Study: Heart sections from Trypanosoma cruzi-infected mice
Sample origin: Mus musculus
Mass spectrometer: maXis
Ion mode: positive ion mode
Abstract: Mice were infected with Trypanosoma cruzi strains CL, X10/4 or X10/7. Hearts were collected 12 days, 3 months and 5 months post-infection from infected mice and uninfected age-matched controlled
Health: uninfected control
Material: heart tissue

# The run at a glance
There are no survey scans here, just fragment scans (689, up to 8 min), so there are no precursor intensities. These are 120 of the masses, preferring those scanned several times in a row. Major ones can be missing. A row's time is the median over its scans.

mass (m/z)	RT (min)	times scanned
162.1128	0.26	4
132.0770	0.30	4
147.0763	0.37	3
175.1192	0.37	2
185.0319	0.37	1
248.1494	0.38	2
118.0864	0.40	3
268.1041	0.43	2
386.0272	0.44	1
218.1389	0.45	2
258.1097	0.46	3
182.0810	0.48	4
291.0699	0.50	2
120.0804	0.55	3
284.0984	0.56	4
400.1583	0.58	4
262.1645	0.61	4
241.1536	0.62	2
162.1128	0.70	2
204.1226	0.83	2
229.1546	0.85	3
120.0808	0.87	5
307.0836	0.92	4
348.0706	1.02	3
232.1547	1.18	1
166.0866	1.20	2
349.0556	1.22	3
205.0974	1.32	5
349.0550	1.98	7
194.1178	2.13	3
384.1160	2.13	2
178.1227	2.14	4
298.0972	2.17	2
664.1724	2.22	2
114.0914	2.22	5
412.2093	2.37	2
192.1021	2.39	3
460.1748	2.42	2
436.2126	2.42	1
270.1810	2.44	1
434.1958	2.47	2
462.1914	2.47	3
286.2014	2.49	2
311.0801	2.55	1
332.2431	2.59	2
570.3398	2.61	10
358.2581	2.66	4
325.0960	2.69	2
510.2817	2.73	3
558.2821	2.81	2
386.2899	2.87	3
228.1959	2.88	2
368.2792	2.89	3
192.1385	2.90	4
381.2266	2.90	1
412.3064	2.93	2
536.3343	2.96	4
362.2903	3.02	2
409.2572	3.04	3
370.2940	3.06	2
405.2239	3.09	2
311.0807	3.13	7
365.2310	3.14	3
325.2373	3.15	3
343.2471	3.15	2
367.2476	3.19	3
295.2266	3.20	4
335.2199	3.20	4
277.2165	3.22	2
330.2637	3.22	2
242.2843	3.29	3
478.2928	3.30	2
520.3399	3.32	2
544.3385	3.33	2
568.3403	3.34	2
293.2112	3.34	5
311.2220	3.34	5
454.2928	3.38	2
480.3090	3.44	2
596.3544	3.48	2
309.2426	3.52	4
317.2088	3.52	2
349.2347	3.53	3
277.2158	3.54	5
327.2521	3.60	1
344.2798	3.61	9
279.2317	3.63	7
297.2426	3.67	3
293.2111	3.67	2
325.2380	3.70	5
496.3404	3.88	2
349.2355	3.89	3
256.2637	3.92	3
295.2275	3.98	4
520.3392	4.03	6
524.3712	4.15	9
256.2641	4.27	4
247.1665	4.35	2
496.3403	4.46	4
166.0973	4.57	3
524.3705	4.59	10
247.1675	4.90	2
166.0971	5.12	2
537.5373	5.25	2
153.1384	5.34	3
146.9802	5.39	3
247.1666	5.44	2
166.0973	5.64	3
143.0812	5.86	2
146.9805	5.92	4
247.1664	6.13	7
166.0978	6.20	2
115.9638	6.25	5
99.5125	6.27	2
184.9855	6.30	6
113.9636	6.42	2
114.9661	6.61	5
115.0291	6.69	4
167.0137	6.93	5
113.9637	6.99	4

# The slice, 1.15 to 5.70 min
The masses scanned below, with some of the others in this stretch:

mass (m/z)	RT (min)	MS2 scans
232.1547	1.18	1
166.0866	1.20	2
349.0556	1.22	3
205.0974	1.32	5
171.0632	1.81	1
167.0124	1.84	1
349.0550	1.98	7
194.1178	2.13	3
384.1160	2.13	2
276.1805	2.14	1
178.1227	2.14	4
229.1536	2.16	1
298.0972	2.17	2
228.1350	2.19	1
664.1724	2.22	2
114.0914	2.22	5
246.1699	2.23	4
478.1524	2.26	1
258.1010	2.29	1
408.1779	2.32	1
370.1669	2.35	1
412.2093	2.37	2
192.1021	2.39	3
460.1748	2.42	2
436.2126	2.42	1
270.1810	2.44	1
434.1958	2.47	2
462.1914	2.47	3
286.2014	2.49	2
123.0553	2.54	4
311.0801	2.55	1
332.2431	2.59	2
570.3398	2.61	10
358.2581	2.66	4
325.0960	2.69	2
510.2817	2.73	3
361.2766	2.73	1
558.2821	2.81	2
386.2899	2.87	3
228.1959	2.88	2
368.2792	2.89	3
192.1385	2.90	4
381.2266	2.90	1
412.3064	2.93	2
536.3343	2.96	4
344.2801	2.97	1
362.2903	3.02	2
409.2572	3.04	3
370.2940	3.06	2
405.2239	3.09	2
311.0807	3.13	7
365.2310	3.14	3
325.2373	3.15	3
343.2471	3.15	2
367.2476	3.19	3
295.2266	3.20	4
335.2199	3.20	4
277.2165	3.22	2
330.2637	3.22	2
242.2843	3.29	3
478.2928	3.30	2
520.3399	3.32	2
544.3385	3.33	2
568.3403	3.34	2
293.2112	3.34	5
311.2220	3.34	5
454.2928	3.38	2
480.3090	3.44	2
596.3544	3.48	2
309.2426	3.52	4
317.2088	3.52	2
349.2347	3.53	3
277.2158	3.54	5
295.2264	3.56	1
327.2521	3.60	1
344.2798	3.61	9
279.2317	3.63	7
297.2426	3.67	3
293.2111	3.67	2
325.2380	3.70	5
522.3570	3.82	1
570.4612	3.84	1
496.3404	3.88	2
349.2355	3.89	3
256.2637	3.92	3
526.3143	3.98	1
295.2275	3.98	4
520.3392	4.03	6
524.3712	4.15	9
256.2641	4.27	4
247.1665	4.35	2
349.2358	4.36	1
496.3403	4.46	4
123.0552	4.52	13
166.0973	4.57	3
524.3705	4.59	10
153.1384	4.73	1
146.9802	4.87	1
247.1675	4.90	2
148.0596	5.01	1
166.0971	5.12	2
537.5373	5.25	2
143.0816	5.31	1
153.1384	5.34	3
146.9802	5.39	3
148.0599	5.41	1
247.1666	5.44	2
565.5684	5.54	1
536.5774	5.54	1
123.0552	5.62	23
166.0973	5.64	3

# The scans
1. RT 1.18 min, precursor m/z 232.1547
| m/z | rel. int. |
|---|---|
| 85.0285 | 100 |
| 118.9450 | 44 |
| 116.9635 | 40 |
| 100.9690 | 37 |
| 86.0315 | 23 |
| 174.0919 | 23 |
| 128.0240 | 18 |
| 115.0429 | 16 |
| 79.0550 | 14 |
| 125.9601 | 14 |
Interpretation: Tentative composition C11H22NO4+. Some main peaks are unassigned, so the spectrum may be mixed.

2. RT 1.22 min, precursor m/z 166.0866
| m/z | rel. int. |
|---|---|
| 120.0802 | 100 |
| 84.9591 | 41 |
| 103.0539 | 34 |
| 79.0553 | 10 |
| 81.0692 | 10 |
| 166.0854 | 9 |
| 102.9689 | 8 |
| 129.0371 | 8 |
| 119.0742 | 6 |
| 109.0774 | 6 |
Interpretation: [M+H]+ of C9H11NO2, probably Phenylalanine, NC(Cc1ccccc1)C(=O)O. Likely class: Carboxylic acids and derivatives.
Chance of each structure for C9H11NO2 [M+H]+:
Phenylalanine, NC(Cc1ccccc1)C(=O)O, p=0.87
something else, p=0.13
Peaks:
166.0854 C9H12NO2+ (precursor)
120.0802 C8H10N+ phenylalanine immonium
103.0539 C8H7+
81.0692 C6H9+
79.0553 C6H7+

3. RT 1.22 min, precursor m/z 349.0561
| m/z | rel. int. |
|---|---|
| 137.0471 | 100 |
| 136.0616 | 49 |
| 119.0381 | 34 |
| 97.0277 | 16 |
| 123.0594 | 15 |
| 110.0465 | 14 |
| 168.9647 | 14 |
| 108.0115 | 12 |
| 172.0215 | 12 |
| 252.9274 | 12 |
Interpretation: Ion C10H14N4O8P+, likely [M+H]+ of C10H13N4O8P; structure open. This scan alone may not settle the call.
Chance of each structure for C10H13N4O8P [M+H]+:
Inosine-5'-monophosphate, O=c1nc[nH]c2c1ncn2C1OC(COP(=O)(O)O)C(O)C1O, p=0.43
Inosine 2'-phosphate, O=c1nc[nH]c2c1ncn2C1OC(CO)C(O)C1OP(=O)(O)O, p=0.06
inosine 3'-monophosphate, O=P(O)(O)OC1C(CO)OC(n2cnc3c(O)ncnc32)C1O, p=0.05
something else, p=0.46
Peaks:
136.0616 C4H10NO4+
97.0277 C5H5O2+

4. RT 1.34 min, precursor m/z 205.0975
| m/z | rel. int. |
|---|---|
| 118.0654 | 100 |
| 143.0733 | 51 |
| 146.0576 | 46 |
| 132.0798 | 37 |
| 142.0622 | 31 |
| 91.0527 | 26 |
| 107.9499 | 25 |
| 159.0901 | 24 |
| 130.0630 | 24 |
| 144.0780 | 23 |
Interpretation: Tentatively Tryptophan, NC(Cc1c[nH]c2ccccc12)C(=O)O (C11H12N2O2, [M+H]+). Likely class: Indoles and derivatives. This scan alone may not settle the call.
Chance of each structure for C11H12N2O2 [M+H]+:
Tryptophan, NC(Cc1c[nH]c2ccccc12)C(=O)O, p=0.67
something else, p=0.33
Peaks:
159.0901 C10H11N2+
132.0798 C9H10N+
118.0654 C8H8N+
91.0527 C7H7+

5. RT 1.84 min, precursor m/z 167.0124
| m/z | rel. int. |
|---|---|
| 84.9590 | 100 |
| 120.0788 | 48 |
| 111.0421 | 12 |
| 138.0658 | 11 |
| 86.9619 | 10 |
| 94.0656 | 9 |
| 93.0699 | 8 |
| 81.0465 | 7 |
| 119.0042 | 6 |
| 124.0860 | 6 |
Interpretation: Reads as calcium adduct ion (CaC5H7N2O2+). This scan alone may not settle the call.

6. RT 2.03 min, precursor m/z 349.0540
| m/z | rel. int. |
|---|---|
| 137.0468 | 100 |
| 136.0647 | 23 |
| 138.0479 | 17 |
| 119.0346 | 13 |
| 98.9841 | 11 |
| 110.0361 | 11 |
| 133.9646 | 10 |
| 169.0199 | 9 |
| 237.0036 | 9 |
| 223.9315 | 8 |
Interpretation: Likely Inosine-5'-monophosphate, O=c1nc[nH]c2c1ncn2C1OC(COP(=O)(O)O)C(O)C1O or a close isomer (C10H13N4O8P, [M+H]+).
Chance of each structure for C10H13N4O8P [M+H]+:
Inosine-5'-monophosphate, O=c1nc[nH]c2c1ncn2C1OC(COP(=O)(O)O)C(O)C1O, p=0.46
Inosine 2'-phosphate, O=c1nc[nH]c2c1ncn2C1OC(CO)C(O)C1OP(=O)(O)O, p=0.11
inosine 3'-monophosphate, O=P(O)(O)OC1C(CO)OC(n2cnc3c(O)ncnc32)C1O, p=0.08
O=P(O)(O)OCC1OC(Oc2ncnc3nc[nH]c23)C(O)C1O, p=0.03
something else, p=0.32
Peaks:
133.9646 C2HNO4P+

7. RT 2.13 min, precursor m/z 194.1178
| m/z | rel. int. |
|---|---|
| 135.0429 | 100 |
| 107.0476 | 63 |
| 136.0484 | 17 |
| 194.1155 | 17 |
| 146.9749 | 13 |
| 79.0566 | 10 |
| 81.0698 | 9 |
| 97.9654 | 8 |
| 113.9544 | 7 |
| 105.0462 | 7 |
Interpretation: Composition C11H16NO2+; not identified further. This scan alone may not settle the call.
Peaks:
194.1155 C11H16NO2+ (precursor)
135.0429 C8H7O2+
107.0476 C7H7O+
81.0698 C6H9+

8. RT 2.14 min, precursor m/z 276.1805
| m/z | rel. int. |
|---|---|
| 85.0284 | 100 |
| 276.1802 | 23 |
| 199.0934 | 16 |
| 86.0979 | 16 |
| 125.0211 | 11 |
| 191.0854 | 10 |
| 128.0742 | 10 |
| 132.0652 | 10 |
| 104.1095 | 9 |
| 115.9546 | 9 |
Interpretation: Tentatively the lipid CAR 6:0;O (C13H25NO5, [M+H]+). This scan alone may not settle the call.
Peaks:
276.1802 C13H26NO5+ (precursor)
132.0652 C5H10NO3+
86.0979 C5H12N+
85.0284 C4H5O2+

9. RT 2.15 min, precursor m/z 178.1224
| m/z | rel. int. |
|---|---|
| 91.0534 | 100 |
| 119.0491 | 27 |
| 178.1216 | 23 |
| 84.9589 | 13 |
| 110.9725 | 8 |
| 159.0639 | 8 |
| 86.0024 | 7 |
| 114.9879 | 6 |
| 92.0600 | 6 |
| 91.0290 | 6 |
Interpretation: Composition C11H16NO+; not identified further. This scan alone may not settle the call.
Peaks:
178.1216 C11H16NO+ (precursor)
119.0491 C8H7O+
91.0534 C7H7+

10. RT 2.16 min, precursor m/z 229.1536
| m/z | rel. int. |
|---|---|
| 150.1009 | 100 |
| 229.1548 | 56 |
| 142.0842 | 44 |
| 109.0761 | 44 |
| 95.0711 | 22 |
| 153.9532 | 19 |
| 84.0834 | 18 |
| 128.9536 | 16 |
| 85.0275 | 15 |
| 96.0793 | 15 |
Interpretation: Tentative composition C11H21N2O3+. This scan alone may not settle the call.

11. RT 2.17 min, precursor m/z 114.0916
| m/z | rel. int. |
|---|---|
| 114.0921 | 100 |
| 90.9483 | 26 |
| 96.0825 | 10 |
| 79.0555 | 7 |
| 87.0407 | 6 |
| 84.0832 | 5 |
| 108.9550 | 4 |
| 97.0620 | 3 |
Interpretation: Composition C6H12NO+; not identified further. This scan alone may not settle the call.

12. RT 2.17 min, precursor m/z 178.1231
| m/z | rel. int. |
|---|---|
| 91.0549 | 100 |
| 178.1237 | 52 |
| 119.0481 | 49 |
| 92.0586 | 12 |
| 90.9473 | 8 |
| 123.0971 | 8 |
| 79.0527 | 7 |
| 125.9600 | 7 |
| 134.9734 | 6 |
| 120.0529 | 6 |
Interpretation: Composition C11H16NO+; not identified further. This scan alone may not settle the call.
Peaks:
178.1237 C11H16NO+ (precursor)
119.0481 C8H7O+
91.0549 C7H7+
79.0527 C6H7+

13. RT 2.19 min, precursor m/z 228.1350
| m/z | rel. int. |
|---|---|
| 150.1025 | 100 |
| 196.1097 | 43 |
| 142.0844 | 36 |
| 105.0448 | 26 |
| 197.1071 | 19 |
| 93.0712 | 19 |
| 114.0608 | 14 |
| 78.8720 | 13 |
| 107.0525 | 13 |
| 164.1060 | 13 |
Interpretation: Tentative composition C10H18N3O3+. This scan alone may not settle the call.
Peaks:
196.1097 C9H14N3O2+
150.1025 C8H12N3+
105.0448 C6H5N2+
93.0712 C7H9+

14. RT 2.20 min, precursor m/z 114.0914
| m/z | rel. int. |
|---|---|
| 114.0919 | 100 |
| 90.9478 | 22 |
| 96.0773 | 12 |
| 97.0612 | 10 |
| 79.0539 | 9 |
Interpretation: Composition C6H12NO+; not identified further. This scan alone may not settle the call.

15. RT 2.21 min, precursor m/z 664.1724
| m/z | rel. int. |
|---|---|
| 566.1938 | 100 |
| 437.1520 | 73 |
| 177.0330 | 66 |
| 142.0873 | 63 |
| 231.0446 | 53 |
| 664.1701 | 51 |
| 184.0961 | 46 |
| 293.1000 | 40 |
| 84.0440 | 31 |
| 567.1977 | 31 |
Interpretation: Precursor loses H3PO4 to 566.1938. Fragments with one fitting formula: 142.0873 C7H12NO2+.

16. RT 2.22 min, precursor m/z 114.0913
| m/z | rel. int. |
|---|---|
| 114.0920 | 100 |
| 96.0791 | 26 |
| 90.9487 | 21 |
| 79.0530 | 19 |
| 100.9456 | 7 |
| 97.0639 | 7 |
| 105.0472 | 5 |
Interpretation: Tentatively Caprolactam, OC1=NCCCCC1 (C6H11NO, [M+H]+).
Chance of each structure for C6H11NO [M+H]+:
Caprolactam, OC1=NCCCCC1, p=0.67
Cyclohexanone oxime, ON=C1CCCCC1, p=0.04
something else, p=0.29
Peaks:
114.0920 C6H12NO+ (precursor)
97.0639 C6H9O+
96.0791 C6H10N+
79.0530 C6H7+

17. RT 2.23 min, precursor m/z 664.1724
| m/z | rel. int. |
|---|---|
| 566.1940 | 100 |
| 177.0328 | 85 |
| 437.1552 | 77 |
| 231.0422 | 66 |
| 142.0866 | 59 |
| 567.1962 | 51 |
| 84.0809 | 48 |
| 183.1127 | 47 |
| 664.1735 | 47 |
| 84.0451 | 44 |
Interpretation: Precursor loses H3PO4 to 566.1940. Fragments with one fitting formula: 84.0809 C5H10N+, 84.0451 C4H6NO+.

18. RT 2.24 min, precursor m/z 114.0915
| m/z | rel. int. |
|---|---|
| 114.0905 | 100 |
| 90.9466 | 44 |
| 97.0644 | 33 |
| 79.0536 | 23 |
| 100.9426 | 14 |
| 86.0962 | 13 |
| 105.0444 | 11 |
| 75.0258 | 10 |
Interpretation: Composition C6H12NO+; not identified further. This scan alone may not settle the call.

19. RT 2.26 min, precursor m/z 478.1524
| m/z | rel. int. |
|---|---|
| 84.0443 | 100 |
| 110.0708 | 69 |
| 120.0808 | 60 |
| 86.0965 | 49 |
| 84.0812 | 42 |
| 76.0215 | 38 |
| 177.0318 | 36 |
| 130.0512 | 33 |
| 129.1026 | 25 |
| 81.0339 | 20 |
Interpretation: Fragments with one fitting formula: 120.0808 C8H10N+, 86.0965 C5H12N+, 84.0812 C5H10N+, 84.0443 C4H6NO+.

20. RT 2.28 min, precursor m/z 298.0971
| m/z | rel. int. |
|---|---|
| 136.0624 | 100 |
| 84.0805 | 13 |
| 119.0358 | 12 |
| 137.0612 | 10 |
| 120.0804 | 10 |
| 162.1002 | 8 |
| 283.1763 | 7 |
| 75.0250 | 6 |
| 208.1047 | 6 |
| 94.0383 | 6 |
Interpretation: Tentatively 5'-methylthioadenosine, CSCC1OC(n2cnc3c(N)ncnc32)C(O)C1O (C11H15N5O3S, [M+H]+).
Chance of each structure for C11H15N5O3S [M+H]+:
5'-methylthioadenosine, CSCC1OC(n2cnc3c(N)ncnc32)C(O)C1O, p=0.63
something else, p=0.37
Peaks:
136.0624 C5H6N5+
120.0804 C8H10N+
119.0358 C5H3N4+
84.0805 C5H10N+
75.0250 C3H7S+

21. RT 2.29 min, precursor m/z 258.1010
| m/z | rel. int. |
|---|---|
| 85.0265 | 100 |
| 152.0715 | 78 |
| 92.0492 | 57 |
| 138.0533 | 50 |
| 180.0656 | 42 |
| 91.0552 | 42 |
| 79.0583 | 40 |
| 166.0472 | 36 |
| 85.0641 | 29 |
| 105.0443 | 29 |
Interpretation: Unknown.

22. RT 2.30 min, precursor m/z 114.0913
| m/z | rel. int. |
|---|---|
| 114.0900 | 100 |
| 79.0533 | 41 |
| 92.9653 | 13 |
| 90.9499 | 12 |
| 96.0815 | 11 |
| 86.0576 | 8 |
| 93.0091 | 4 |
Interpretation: Composition C6H12NO+; not identified further. This scan alone may not settle the call.
Peaks:
114.0900 C6H12NO+ (precursor)
96.0815 C6H10N+
79.0533 C6H7+

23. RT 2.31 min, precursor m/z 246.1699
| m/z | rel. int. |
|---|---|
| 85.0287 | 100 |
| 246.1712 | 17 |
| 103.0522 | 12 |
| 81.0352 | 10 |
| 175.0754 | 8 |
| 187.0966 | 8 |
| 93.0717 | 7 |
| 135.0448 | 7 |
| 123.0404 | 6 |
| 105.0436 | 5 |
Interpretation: Tentative composition C12H24NO4+.
Peaks:
246.1712 C12H24NO4+ (precursor)
187.0966 C9H15O4+
135.0448 C8H7O2+
85.0287 C4H5O2+

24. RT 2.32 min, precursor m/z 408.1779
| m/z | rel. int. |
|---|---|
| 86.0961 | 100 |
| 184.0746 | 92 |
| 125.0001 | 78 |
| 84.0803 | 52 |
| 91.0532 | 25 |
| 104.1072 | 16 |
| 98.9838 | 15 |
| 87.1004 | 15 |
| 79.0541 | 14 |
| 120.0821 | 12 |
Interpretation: Tentative composition C17H31NO8P+.
Peaks:
125.0001 C2H6O4P+
120.0821 C8H10N+
104.1072 C5H14NO+
98.9838 H4O4P+
91.0532 C7H7+
86.0961 C5H12N+
84.0803 C5H10N+
79.0541 C6H7+

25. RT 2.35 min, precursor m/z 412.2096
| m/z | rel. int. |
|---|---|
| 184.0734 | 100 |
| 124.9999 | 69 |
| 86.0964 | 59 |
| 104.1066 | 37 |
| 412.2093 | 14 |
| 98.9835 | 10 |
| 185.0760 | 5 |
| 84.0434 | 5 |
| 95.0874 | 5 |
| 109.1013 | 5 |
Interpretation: Tentatively the lipid LPC 9:1;O (C17H34NO8P, [M+H]+).
Peaks:
412.2093 C17H35NO8P+ (precursor)
184.0734 C5H15NO4P+
124.9999 C2H6O4P+
109.1013 C8H13+
104.1066 C5H14NO+
98.9835 H4O4P+
86.0964 C5H12N+
84.0434 C4H6NO+

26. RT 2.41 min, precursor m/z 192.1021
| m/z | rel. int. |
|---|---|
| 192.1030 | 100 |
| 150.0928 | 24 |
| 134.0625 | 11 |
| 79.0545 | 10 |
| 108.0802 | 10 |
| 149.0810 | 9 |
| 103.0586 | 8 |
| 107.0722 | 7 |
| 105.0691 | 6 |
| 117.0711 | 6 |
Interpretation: Composition C11H14NO2+; not identified further.

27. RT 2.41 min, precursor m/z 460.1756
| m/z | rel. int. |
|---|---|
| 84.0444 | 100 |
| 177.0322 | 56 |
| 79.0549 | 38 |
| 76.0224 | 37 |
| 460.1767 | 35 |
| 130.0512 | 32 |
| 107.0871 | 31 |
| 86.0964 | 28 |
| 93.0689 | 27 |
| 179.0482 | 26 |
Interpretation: Tentative composition C19H30N3O8S+.
Chance of each structure for C19H29N3O8S [M+H]+:
CCC=CC=CC(CC(=O)O)SCC(NC(=O)CCC(N)C(=O)O)C(=O)NCC(=O)O (in silico), p=0.10
something else, p=0.90
Peaks:
460.1767 C19H30N3O8S+ (precursor)
130.0512 C5H8NO3+
93.0689 C7H9+
86.0964 C5H12N+
84.0444 C4H6NO+
79.0549 C6H7+
76.0224 C2H6NS+

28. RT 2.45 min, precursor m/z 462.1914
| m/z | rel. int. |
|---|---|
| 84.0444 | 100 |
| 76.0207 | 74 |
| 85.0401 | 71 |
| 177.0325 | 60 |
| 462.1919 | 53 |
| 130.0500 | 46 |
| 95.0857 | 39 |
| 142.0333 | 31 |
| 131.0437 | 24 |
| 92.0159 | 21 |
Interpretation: Ion C19H32N3O8S+, likely [M+H]+ of C19H31N3O8S; structure open. Likely class: Carboxylic acids and derivatives.
Chance of each structure for C19H31N3O8S [M+H]+:
CCCCCC1OC(=O)CC1SCC(NC(=O)CCC(N)C(=O)O)C(=O)NCC(=O)O (in silico), p=0.08
CCCCC=CC(CC(=O)O)SCC(NC(=O)CCC(N)C(=O)O)C(=O)NCC(=O)O (in silico), p=0.03
something else, p=0.89
Peaks:
462.1919 C19H32N3O8S+ (precursor)
131.0437 C4H7N2O3+
130.0500 C5H8NO3+
95.0857 C7H11+
92.0159 C2H6NOS+
85.0401 C3H5N2O+
84.0444 C4H6NO+
76.0207 C2H6NS+

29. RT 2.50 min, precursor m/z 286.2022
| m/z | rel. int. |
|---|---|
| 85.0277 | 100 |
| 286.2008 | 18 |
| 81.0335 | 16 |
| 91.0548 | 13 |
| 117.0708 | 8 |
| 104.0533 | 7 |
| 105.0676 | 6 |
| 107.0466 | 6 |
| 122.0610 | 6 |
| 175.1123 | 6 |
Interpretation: Tentative composition C15H28NO4+.
Peaks:
286.2008 C15H28NO4+ (precursor)
175.1123 C12H15O+
122.0610 C7H8NO+
117.0708 C9H9+
91.0548 C7H7+
85.0277 C4H5O2+
81.0335 C5H5O+

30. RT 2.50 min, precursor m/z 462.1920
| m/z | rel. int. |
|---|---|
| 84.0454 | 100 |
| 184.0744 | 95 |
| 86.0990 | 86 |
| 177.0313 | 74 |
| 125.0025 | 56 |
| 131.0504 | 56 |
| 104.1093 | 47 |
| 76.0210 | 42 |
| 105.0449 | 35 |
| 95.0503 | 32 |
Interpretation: Fragments with one fitting formula: 95.0503 C6H7O+, 84.0454 C4H6NO+.

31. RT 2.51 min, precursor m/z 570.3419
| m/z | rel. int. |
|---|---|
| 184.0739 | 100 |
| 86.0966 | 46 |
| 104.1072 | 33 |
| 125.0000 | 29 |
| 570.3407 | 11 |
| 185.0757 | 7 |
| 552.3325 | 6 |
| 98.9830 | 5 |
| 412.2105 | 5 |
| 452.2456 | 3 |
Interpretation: Fragments with one fitting formula: 104.1072 C5H14NO+, 86.0966 C5H12N+. Ranked ion formulas (unconfirmed): C26H53NO10P+ 0.48.

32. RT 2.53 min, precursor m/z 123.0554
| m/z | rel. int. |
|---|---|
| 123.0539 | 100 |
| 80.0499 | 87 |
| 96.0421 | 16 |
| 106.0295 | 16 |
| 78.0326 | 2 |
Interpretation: [M+H]+ of C6H6N2O, probably Nicotinamide, NC(=O)c1cccnc1. Likely class: Pyridines and derivatives.
Chance of each structure for C6H6N2O [M+H]+:
Nicotinamide, NC(=O)c1cccnc1, p=0.89
something else, p=0.11
Peaks:
123.0539 C6H7N2O+ (precursor)
106.0295 C6H4NO+
80.0499 C5H6N+

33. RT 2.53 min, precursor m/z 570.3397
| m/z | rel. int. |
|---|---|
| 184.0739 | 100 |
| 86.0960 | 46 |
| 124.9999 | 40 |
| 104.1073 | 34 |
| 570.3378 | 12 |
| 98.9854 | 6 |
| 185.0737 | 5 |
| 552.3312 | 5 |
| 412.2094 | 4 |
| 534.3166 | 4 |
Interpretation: Ranked ion formulas (unconfirmed): C26H53NO10P+ 0.69; C31H49NNaO7+ 0.27. The first would be C26H52NO10P as [M+H]+. Assuming C26H53NO10P+: fragment formulas: 552.3312 C26H51NO9P+, 412.2094 C17H35NO8P+, 124.9999 C2H6O4P+, 104.1073 C5H14NO+, 98.9854 H4O4P+, 86.0960 C5H12N+.

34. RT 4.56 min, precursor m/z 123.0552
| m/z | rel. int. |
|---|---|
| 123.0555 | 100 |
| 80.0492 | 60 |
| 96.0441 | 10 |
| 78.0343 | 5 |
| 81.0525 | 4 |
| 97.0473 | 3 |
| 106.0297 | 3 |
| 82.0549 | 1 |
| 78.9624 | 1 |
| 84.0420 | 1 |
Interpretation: [M+H]+ of C6H6N2O, probably Nicotinamide, NC(=O)c1cccnc1. Likely class: Pyridines and derivatives.
Chance of each structure for C6H6N2O [M+H]+:
Nicotinamide, NC(=O)c1cccnc1, p=0.90
something else, p=0.10
Peaks:
123.0555 C6H7N2O+ (precursor)
106.0297 C6H4NO+
96.0441 C5H6NO+
80.0492 C5H6N+
78.0343 C5H4N+

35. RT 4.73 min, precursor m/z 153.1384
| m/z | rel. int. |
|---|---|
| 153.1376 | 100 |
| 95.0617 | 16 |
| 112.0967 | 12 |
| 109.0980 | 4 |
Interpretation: Tentative composition C9H17N2+.

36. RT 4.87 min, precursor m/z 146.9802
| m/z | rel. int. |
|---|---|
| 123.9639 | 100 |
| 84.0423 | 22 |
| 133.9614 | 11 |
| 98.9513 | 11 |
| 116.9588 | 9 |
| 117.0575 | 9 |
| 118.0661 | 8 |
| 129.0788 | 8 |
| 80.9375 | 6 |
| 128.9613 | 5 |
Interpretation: Reads as inorganic or metal-containing ion. This scan alone may not settle the call.

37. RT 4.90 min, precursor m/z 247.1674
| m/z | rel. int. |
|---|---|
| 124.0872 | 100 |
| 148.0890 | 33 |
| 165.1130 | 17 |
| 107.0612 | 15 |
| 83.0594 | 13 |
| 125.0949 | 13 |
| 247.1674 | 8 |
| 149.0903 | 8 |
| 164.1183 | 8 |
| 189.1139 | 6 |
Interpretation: Tentative composition C12H19N6+.
Peaks:
247.1674 C12H19N6+ (precursor)
189.1139 C10H13N4+
165.1130 C8H13N4+
164.1183 C9H14N3+
124.0872 C6H10N3+
107.0612 C6H7N2+
83.0594 C4H7N2+

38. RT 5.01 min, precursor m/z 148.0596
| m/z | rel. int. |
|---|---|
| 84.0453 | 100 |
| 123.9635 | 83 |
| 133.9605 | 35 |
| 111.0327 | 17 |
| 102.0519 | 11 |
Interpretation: [M+H]+ of C5H9NO4, probably glutamic acid, NC(CCC(=O)O)C(=O)O.

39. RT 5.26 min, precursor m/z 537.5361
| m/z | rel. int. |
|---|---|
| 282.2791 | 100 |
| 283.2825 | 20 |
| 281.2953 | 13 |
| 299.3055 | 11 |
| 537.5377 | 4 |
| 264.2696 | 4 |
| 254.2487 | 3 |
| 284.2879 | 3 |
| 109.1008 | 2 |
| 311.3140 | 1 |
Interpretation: [M+H]+ of C34H68N2O2; a weak lead is N-[2-(hexadecanoylamino)ethyl]hexadecanamide, CCCCCCCCCCCCCCCC(=O)NCCNC(=O)CCCCCCCCCCCCCCC or something close to it. Likely class: Fatty Acyls.
Peaks:
537.5377 C34H69N2O2+ (precursor)
299.3055 C18H39N2O+
282.2791 C18H36NO+
281.2953 C18H37N2+

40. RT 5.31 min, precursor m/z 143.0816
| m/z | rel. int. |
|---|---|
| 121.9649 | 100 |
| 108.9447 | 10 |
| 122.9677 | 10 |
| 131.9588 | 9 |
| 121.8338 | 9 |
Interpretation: Composition C6H11N2O2+; not identified further. This scan alone may not settle the call. Some main peaks are unassigned, so the spectrum may be mixed.

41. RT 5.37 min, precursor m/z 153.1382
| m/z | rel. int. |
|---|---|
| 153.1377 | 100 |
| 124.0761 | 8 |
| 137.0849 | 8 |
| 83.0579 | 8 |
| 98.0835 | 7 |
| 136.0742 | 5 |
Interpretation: Tentative composition C9H17N2+.

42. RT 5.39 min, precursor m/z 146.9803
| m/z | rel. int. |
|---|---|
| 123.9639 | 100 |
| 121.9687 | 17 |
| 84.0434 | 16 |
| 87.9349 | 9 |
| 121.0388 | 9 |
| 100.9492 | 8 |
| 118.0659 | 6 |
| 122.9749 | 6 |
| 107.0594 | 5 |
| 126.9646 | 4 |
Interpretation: Reads as inorganic or metal-containing ion.

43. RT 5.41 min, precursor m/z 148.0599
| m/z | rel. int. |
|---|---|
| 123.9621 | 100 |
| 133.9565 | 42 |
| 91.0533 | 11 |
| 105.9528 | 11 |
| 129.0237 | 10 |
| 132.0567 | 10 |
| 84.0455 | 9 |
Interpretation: Composition C5H10NO4+; not identified further. This scan alone may not settle the call. Some main peaks are unassigned, so the spectrum may be mixed.

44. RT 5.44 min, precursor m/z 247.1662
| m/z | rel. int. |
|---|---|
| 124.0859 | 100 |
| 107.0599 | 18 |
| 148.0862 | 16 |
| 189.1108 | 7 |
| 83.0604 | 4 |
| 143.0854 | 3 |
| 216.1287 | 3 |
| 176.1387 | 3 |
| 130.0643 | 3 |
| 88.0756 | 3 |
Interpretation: Tentative composition C12H19N6+.
Peaks:
148.0862 C8H10N3+
124.0859 C6H10N3+
107.0599 C6H7N2+

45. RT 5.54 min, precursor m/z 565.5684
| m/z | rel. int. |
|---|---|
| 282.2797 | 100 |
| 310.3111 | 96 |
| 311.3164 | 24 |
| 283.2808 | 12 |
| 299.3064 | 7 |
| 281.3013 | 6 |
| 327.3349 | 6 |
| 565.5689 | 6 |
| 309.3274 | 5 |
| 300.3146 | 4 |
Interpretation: Likely N-[2-(hexadecanoylamino)ethyl]octadecanamide, CCCCCCCCCCCCCCCCCC(=O)NCCNC(=O)CCCCCCCCCCCCCCC or a close isomer (C36H72N2O2, [M+H]+).
Peaks:
565.5689 C36H73N2O2+ (precursor)
327.3349 C20H43N2O+
310.3111 C20H40NO+
309.3274 C20H41N2+
299.3064 C18H39N2O+
282.2797 C18H36NO+

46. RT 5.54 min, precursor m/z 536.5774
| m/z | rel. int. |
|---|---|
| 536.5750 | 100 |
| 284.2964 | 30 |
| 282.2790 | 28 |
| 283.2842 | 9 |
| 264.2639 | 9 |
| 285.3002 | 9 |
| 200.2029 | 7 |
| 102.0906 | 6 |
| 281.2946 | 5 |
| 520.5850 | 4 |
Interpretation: Ion C36H74NO+, likely [M+H]+ of C36H73NO; structure open. Likely class: Fatty Acyls. This scan alone may not settle the call.
Chance of each structure for C36H73NO [M+H]+:
N-octadecyloctadecanamide, CCCCCCCCCCCCCCCCCCNC(=O)CCCCCCCCCCCCCCCCC, p=0.46
CCCCCCCCCCCCCCCCCCNC(=O)CCCCCCCCCCCCCCC(C)C (in silico), p=0.03
something else, p=0.51
Peaks:
536.5750 C36H74NO+ (precursor)
284.2964 C18H38NO+
282.2790 C18H36NO+
102.0906 C5H12NO+

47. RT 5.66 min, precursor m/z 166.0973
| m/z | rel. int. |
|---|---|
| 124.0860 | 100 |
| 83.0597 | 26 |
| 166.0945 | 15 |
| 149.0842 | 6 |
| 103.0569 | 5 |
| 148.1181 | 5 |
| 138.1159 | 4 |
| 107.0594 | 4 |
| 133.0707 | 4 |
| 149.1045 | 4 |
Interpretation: Ion C8H12N3O+, likely [M+H]+ of C8H11N3O; structure open.
Chance of each structure for C8H11N3O [M+H]+:
CC(=O)Nc1ccc(C)c(N)n1 (in silico), p=0.07
CC(=O)Nc1nc(N)ccc1C (in silico), p=0.06
CC(=O)Nc1cc(C)cc(N)n1 (in silico), p=0.03
something else, p=0.84
Peaks:
124.0860 C6H10N3+
83.0597 C4H7N2+

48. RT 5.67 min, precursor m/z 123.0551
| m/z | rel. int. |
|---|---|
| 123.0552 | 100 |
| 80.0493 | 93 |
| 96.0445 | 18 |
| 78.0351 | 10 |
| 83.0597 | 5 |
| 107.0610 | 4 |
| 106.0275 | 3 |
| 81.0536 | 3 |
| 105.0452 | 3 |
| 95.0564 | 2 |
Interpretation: [M+H]+ of C6H6N2O, probably Nicotinamide, NC(=O)c1cccnc1. Likely class: Pyridines and derivatives.
Chance of each structure for C6H6N2O [M+H]+:
Nicotinamide, NC(=O)c1cccnc1, p=0.90
something else, p=0.10
Peaks:
123.0552 C6H7N2O+ (precursor)
96.0445 C5H6NO+
80.0493 C5H6N+
78.0351 C5H4N+

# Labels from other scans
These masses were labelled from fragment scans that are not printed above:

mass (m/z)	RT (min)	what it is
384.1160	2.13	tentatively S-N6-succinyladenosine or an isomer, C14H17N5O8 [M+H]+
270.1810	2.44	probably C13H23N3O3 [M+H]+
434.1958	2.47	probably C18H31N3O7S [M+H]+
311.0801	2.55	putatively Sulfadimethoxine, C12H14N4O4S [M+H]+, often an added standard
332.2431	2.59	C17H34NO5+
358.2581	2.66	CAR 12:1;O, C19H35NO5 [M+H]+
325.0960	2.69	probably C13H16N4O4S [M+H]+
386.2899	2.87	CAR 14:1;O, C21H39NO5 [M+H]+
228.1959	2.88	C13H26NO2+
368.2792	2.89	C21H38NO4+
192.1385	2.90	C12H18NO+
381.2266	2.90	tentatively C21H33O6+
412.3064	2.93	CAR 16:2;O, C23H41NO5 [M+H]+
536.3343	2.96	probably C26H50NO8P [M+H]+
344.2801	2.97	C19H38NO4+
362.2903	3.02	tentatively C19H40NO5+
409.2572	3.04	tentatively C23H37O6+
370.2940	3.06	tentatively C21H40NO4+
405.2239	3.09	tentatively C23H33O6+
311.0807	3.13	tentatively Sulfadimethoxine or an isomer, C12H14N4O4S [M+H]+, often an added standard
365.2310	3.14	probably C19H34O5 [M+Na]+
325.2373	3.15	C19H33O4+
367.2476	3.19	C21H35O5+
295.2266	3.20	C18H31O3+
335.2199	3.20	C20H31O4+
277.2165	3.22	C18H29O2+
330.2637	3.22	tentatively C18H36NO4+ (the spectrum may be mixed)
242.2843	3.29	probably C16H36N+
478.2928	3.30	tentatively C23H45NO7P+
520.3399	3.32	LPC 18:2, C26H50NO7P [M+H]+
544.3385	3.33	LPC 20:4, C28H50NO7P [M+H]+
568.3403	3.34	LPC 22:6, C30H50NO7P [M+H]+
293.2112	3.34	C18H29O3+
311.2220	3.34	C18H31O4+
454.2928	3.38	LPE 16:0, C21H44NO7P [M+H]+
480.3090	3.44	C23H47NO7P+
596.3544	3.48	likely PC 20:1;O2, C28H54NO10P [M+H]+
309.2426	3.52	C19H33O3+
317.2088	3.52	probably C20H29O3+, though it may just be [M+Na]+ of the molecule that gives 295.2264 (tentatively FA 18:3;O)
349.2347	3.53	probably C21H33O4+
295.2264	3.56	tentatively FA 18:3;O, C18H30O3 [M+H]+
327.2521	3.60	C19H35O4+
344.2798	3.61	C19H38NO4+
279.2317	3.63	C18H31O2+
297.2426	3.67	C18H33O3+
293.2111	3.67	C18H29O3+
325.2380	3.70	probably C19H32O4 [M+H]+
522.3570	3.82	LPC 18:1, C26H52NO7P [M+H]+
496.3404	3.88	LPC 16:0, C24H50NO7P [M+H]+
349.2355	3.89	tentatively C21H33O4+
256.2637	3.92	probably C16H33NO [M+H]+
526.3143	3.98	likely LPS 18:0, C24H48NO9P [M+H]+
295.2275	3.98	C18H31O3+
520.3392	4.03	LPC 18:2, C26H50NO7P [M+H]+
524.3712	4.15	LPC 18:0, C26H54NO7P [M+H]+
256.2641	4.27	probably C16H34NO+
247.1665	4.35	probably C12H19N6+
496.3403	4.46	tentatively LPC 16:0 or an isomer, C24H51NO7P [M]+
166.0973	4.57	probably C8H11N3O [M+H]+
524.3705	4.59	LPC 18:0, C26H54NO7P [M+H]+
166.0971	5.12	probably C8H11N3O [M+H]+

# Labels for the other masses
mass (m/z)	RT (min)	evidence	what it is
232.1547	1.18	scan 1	tentatively C11H22NO4+ (the spectrum may be mixed)
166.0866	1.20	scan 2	likely Phenylalanine, C9H11NO2 [M+H]+
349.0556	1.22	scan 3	probably C10H13N4O8P [M+H]+
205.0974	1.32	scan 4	tentatively Tryptophan, C11H12N2O2 [M+H]+
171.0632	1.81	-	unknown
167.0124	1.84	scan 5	probably a calcium adduct ion
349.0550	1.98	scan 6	likely Inosine-5'-monophosphate or an isomer, C10H13N4O8P [M+H]+
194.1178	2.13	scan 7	probably C11H16NO2+
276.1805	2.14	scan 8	tentatively CAR 6:0;O, C13H25NO5 [M+H]+
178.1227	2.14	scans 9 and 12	probably C11H16NO+
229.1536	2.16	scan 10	tentatively C11H21N2O3+
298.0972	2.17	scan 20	tentatively 5'-methylthioadenosine, C11H15N5O3S [M+H]+
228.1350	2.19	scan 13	tentatively C10H18N3O3+
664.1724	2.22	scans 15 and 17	unknown
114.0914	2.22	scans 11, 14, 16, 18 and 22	tentatively Caprolactam, C6H11NO [M+H]+, usually a lab contaminant
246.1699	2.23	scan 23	tentatively C12H24NO4+
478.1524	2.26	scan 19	unknown
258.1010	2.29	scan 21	unknown
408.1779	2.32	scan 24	tentatively C17H31NO8P+
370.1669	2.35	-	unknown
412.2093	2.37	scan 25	tentatively LPC 9:1;O, C17H34NO8P [M+H]+
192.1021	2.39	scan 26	probably C11H14NO2+
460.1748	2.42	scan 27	tentatively C19H30N3O8S+
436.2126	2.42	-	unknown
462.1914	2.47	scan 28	probably C19H31N3O8S [M+H]+
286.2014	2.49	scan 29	tentatively C15H28NO4+
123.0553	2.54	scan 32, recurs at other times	likely Nicotinamide, C6H6N2O [M+H]+ (perhaps background, or a peak's tail)
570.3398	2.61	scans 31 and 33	unknown
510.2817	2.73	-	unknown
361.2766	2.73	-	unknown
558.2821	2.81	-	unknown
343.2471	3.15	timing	probably [M+H]+ of the molecule that gives 365.2310 (C19H34O5)
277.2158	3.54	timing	probably [M+H-H2O]+ of the molecule that gives 295.2264 (tentatively FA 18:3;O)
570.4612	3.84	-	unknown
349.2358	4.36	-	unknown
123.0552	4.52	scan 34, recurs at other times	likely Nicotinamide, C6H6N2O [M+H]+ (perhaps background, or a peak's tail)
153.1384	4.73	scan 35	tentatively C9H17N2+
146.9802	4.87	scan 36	probably an inorganic or metal-containing ion
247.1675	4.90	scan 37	tentatively C12H19N6+
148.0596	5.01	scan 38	likely glutamic acid, C5H9NO4 [M+H]+
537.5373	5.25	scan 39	tentatively N-[2-(hexadecanoylamino)ethyl]hexadecanamide or an isomer, C34H68N2O2 [M+H]+, usually a lab contaminant
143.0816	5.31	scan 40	probably C6H11N2O2+ (the spectrum may be mixed)
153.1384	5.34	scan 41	tentatively C9H17N2+
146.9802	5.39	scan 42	probably an inorganic or metal-containing ion
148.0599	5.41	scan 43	probably C5H10NO4+ (the spectrum may be mixed)
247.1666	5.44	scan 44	tentatively C12H19N6+
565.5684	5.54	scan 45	likely N-[2-(hexadecanoylamino)ethyl]octadecanamide or an isomer, C36H72N2O2 [M+H]+, usually a lab contaminant
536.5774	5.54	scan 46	probably C36H73NO [M+H]+
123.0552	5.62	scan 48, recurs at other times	likely Nicotinamide, C6H6N2O [M+H]+ (perhaps background, or a peak's tail)
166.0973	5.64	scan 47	probably C8H11N3O [M+H]+

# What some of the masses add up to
- At 3.14 min, 2 masses probably come from one molecule, C19H34O5: 365.2310 [M+Na]+ and 343.2471 [M+H]+.
- At 3.56 min, 2 masses probably come from one molecule, tentatively FA 18:3;O (C18H30O3): 295.2264 [M+H]+ and 277.2158 [M+H-H2O]+.